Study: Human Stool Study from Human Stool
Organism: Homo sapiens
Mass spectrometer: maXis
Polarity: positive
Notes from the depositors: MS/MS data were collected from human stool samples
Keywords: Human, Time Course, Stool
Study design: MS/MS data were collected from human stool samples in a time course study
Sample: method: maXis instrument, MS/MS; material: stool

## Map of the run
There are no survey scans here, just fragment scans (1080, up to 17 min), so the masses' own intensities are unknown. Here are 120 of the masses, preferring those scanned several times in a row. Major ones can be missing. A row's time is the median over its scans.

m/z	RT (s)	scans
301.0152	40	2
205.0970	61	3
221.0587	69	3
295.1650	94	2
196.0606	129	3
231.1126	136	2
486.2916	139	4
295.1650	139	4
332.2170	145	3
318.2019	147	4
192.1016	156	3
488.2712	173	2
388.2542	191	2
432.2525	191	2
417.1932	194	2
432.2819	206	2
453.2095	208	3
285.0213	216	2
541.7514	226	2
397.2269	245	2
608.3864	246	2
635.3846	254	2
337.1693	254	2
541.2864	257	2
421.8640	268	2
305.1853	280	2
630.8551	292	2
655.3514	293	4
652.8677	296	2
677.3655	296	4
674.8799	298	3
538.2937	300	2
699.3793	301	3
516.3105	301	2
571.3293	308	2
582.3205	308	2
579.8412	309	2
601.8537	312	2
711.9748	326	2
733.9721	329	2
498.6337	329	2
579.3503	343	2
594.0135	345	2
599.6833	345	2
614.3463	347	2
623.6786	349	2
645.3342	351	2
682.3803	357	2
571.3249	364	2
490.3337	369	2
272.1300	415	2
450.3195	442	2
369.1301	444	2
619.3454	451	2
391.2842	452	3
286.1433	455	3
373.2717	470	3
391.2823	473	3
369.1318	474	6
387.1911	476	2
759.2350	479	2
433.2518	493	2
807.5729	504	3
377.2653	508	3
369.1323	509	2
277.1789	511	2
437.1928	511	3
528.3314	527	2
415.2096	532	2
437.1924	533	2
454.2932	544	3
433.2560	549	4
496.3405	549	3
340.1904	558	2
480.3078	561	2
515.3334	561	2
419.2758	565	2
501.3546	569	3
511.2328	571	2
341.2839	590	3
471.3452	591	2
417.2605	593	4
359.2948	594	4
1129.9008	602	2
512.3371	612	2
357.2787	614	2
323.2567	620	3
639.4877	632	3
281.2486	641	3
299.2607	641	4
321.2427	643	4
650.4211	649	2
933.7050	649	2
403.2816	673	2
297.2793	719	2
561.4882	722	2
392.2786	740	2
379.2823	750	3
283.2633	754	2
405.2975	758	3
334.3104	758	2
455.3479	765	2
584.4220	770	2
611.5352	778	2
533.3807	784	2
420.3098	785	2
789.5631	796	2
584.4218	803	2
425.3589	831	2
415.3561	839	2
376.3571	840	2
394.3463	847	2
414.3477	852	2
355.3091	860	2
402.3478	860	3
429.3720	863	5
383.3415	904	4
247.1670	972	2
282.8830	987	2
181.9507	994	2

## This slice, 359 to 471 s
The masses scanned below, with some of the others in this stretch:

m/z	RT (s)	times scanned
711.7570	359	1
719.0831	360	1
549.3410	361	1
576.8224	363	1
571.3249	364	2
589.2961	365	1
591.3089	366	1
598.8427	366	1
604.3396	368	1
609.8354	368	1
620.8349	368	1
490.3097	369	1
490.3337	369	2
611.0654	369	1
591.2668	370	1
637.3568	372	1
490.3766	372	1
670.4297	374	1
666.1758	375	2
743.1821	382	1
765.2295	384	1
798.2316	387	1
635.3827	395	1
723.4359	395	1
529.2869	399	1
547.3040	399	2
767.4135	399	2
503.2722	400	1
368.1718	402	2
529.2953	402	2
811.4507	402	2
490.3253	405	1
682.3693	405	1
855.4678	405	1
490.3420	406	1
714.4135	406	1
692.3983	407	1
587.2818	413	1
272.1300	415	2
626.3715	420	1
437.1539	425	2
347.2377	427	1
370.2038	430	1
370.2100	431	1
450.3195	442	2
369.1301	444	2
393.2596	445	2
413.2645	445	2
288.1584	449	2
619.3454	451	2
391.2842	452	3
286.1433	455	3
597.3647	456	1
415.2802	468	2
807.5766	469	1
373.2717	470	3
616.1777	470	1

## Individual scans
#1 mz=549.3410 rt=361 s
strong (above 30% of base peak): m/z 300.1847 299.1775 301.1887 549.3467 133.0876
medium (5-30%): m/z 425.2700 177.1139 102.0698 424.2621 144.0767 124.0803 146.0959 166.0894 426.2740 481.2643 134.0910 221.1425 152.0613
Ion C32H45N4O4+, likely [M+H]+ of C32H44N4O4; structure open. Class: Tetrapyrroles and derivatives. This scan alone may not settle the call.
Peak formulas, by exact mass:
549.3467 C32H45N4O4+ (precursor)
425.2700 C27H37O4+
146.0959 C10H12N+
144.0767 C5H10N3O2+

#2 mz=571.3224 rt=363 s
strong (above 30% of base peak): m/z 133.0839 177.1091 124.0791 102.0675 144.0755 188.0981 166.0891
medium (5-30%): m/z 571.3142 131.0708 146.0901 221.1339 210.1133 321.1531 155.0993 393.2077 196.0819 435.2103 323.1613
Appears at about the same time as scan 1, and together they fit one molecule, C32H44N4O4, as [M+H]+ there and [M+Na]+ here. That would make the ion C32H44N4NaO4+.
Peak formulas, by exact mass:
221.1339 C17H17+
210.1133 C11H16NO3+
131.0708 C6H11O3+

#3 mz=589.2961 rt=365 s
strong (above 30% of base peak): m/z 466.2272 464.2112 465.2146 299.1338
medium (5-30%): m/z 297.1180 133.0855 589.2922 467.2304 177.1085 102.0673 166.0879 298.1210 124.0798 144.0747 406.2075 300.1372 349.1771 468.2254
Ion C33H41N4O6+, likely [M+H]+ of C33H40N4O6; structure open. Class: Tetrapyrroles and derivatives.
Candidates for C33H40N4O6 [M+H]+, with the chance of each:
CCC1=C(C)C(C=c2[nH]c(=Cc3[nH]c(CC4NC(=O)C(C)=C4CC)c(C)c3CCC(=O)O)c(CCC(=O)O)c2C)=NC1=O: 0.44
none of these: 0.56
Peak formulas, by exact mass:
299.1338 C12H19N4O5+
297.1180 C12H17N4O5+

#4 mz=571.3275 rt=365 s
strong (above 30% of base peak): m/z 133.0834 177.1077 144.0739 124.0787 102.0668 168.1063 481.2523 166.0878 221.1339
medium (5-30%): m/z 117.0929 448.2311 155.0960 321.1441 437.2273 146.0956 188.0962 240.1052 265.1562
Appears at about the same time as scan 1, and together they fit one molecule, C32H44N4O4, as [M+H]+ there and [M+Na]+ here. The ion is then C32H44N4NaO4+.
Peak formulas, by exact mass:
321.1441 C19H22NaO3+
221.1339 C17H17+
166.0878 C9H12NO2+
144.0739 C3H11N3NaO2+
102.0668 C3H8N3O+

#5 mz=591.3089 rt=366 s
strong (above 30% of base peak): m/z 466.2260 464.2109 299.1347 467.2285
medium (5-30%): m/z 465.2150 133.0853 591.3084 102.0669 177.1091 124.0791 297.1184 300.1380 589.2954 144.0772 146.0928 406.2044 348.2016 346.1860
Best ion formula, uncertain: C33H41N4O6+. The selected precursor is its M+2 isotope peak.

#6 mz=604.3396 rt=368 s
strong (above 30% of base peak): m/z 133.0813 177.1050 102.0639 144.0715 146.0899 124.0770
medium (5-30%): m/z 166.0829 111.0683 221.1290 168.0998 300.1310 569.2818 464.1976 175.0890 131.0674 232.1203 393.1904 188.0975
Small ions: 124.0770 C7H10NO+.

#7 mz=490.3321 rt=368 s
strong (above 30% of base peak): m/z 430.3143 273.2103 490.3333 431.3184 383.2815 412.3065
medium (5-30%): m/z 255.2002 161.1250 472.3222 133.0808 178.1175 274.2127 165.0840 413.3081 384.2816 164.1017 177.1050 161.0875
Losses from the precursor: H2O to 472.3222, C2H4O2 to 430.3143.

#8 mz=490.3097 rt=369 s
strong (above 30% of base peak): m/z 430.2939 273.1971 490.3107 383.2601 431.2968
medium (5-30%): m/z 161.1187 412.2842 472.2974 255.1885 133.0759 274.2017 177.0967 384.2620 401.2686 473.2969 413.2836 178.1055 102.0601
Losses from the precursor: H2O to 472.2974.

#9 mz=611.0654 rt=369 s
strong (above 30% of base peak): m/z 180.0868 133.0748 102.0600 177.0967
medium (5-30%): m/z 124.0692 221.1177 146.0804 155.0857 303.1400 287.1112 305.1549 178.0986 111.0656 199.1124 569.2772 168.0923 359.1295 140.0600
Small ions: 155.0857 C12H11+, 146.0804 C6H12NO3+, 111.0656 C4H7N4+.

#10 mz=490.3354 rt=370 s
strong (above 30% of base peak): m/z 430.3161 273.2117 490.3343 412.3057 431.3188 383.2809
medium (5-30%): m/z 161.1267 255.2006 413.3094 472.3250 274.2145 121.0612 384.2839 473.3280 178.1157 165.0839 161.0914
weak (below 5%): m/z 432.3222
Losses from the precursor: H2O to 472.3250, C2H4O2 to 430.3161. Small ions: 161.0914 C6H13N2O3+.

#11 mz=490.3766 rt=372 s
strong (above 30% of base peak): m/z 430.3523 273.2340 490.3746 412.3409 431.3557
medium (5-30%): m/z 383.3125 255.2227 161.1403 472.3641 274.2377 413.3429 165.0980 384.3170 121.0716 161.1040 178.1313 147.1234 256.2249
Small ions: 161.1403 C6H17N4O+, 147.1234 C5H15N4O+.

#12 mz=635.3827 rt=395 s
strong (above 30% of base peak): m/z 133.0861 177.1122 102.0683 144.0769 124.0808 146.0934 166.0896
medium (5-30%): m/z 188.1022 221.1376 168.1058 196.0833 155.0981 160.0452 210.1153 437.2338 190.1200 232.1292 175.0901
[M+H]+ of C28H58O15, probably HO-PEG14-OH, OCCOCCOCCOCCOCCOCCOCCOCCOCCOCCOCCOCCOCCOCCO.
Candidates for C28H58O15 [M+H]+, with the chance of each:
HO-PEG14-OH, OCCOCCOCCOCCOCCOCCOCCOCCOCCOCCOCCOCCOCCOCCO: 0.75
none of these: 0.25
Peak formulas, by exact mass:
221.1376 C10H21O5+ (*CCOCCOCCOCCOCCO)
177.1122 C8H17O4+ (*CCOCCOCCOCCO)
133.0861 C6H13O3+ (*CCOCCOCCO)

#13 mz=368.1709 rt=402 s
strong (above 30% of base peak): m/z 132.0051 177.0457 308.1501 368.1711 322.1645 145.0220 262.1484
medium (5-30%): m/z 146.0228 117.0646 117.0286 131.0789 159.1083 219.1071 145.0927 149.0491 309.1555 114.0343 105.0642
Losses from the precursor: CH2O2 to 322.1645, C2H4O2 to 308.1501. Small ions: 117.0646 C4H9N2O2+.

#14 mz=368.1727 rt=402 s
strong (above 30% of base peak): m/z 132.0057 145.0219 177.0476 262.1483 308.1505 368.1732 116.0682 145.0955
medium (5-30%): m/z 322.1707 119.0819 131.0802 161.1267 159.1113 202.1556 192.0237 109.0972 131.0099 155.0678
Losses from the precursor: C2H4O2 to 308.1505. Small ions: 131.0802 C5H11N2O2+.

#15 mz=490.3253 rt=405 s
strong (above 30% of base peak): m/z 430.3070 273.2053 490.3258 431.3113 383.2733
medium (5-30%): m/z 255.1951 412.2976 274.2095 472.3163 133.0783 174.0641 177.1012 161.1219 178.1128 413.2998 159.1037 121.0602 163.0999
Losses from the precursor: H2O to 472.3163, C2H4O2 to 430.3070.

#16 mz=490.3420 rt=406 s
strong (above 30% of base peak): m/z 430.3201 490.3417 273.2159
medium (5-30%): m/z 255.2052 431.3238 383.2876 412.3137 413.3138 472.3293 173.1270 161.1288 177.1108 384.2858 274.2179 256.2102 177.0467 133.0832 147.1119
Losses from the precursor: C2H4O2 to 430.3201. Small ions: 147.1119 C6H15N2O2+.

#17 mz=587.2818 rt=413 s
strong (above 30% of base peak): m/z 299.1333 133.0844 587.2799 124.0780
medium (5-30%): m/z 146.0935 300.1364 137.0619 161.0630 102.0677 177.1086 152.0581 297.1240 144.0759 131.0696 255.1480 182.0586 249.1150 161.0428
Small ions: 144.0759 C5H10N3O2+.

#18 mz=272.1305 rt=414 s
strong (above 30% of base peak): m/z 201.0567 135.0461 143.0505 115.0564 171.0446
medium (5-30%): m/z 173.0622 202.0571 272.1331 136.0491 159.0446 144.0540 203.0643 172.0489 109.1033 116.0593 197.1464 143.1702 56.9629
Formula candidates: C13H22NO3S+ 0.22.

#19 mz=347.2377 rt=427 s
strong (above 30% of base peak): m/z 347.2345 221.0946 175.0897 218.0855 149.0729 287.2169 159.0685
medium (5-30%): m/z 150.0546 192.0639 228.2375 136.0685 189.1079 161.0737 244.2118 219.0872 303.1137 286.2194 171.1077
Losses from the precursor: C2H4O2 to 287.2169.

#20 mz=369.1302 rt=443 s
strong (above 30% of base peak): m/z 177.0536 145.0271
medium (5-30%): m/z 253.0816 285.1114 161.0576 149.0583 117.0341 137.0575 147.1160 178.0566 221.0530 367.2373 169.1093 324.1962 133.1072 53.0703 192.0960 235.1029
Ion C21H21O6+, likely [M+H]+ of C21H20O6; structure open.
Candidates for C21H20O6 [M+H]+, with the chance of each:
COc1cc(C=CC(=O)CC(=O)C=Cc2cccc(O)c2OC)ccc1O: 0.08
COc1ccc(C=CC(=O)CC(=O)C=Cc2ccc(O)c(OC)c2)cc1O: 0.03
curcumin, COc1cc(C=CC(=O)CC(=O)C=Cc2ccc(O)c(OC)c2)ccc1O: 0.03
none of these: 0.86
Peak formulas, by exact mass:
285.1114 C17H17O4+ (C4H4O2 lost)
177.0536 C10H9O3+
149.0583 C9H9O2+
147.1160 C11H15+
145.0271 C9H5O2+
117.0341 C8H5O+

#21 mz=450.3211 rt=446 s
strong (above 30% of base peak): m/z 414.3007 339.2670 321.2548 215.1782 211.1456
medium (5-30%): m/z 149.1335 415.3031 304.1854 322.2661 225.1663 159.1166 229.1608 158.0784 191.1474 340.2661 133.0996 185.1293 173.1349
The ion is C26H44NO5+. This scan alone may not settle the call.

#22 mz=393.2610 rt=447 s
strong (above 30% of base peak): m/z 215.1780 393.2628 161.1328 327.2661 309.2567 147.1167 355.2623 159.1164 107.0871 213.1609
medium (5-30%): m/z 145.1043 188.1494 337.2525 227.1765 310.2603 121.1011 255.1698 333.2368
Best ion formula, uncertain: C21H38NaO5+.
Peak formulas, by exact mass:
393.2628 C21H38NaO5+ (precursor)
161.1328 C12H17+
159.1164 C12H15+
147.1167 C11H15+
121.1011 C9H13+

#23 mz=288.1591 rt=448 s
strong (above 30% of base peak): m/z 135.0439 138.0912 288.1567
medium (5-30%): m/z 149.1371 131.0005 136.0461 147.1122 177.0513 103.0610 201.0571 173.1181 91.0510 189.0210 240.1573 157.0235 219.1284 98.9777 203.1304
[M+H]+ of C17H21NO3; best candidate, uncertain: Piperanine, O=C(C=CCCc1ccc2c(c1)OCO2)N1CCCCC1. Class: Benzodioxoles.
Candidates for C17H21NO3 [M+H]+, with the chance of each:
Piperanine, O=C(C=CCCc1ccc2c(c1)OCO2)N1CCCCC1: 0.58
none of these: 0.42
Peak formulas, by exact mass:
288.1567 C17H22NO3+ (precursor)
173.1181 C9H17O3+
138.0912 C8H12NO+
135.0439 C8H7O2+

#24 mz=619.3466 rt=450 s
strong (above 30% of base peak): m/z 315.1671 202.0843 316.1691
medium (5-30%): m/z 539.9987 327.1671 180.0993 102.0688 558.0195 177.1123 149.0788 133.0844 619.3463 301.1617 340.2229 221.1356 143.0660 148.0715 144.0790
[M+Na]+ of C33H48N4O6, probably Stercobilinogen, CCC1C(=O)NC(Cc2[nH]c(Cc3[nH]c(CC4NC(=O)C(C)C4CC)c(C)c3CCC(=O)O)c(CCC(=O)O)c2C)C1C. This scan alone may not settle the call.
Candidates for C33H48N4O6 [M+Na]+, with the chance of each:
Stercobilinogen, CCC1C(=O)NC(Cc2[nH]c(Cc3[nH]c(CC4NC(=O)C(C)C4CC)c(C)c3CCC(=O)O)c(CCC(=O)O)c2C)C1C: 0.72
none of these: 0.28
Peak formulas, by exact mass:
619.3463 C33H48N4NaO6+ (precursor)
202.0843 C10H13NNaO2+
149.0788 C5H10N4Na+
148.0715 C4H10N3O3+
144.0790 C8H11NNa+

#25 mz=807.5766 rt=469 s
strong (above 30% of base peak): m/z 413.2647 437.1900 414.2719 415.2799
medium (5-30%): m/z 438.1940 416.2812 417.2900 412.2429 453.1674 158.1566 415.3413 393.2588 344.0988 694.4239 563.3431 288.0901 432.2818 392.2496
Best ion formula, uncertain: C48H80NaO8+.
Peak formulas, by exact mass:
415.3413 C24H47O5+
415.2799 C24H40NaO4+
413.2647 C24H38NaO4+

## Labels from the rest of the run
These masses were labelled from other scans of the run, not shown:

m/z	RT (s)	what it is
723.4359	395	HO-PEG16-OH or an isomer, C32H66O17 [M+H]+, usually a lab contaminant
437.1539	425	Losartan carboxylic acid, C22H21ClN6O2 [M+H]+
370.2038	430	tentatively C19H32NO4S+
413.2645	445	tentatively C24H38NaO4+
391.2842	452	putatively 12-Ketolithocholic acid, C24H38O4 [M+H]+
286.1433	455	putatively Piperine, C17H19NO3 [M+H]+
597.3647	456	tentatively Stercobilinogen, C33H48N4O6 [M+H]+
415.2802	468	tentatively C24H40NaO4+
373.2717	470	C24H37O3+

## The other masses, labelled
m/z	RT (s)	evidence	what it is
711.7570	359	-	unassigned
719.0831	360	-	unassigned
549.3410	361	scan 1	probably C32H44N4O4 [M+H]+
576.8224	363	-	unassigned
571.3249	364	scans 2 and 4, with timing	probably [M+Na]+ of the molecule that gives 549.3410 (C32H44N4O4)
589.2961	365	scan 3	probably C33H40N4O6 [M+H]+
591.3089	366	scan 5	perhaps an isotope peak of C33H41N4O6+
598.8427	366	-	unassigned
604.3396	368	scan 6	unassigned
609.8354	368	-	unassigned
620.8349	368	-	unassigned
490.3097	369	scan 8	unassigned
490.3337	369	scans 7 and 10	unassigned
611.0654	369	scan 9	unassigned
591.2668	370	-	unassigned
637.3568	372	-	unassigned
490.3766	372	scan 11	unassigned
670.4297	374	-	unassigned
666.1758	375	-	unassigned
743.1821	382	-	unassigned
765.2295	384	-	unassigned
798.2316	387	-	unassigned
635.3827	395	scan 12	likely HO-PEG14-OH, C28H58O15 [M+H]+, usually a lab contaminant
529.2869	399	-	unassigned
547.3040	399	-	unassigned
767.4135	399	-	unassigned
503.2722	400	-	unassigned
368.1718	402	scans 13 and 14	unassigned
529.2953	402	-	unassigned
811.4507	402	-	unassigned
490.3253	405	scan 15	unassigned
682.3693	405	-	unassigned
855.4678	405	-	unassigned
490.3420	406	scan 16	unassigned
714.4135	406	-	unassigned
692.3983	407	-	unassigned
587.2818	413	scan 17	unassigned
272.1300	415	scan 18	unassigned
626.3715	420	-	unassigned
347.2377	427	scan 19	unassigned
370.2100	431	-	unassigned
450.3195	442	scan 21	probably C26H44NO5+
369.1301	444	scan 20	probably C21H20O6 [M+H]+
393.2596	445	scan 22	tentatively C21H38NaO5+
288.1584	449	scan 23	tentatively Piperanine, C17H21NO3 [M+H]+
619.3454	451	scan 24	likely Stercobilinogen, C33H48N4O6 [M+Na]+
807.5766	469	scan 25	tentatively C48H80NaO8+
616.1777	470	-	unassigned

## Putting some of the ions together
- At 361 s, 2 masses probably come from one molecule, C32H44N4O4: 549.3410 [M+H]+ and 571.3249 [M+Na]+.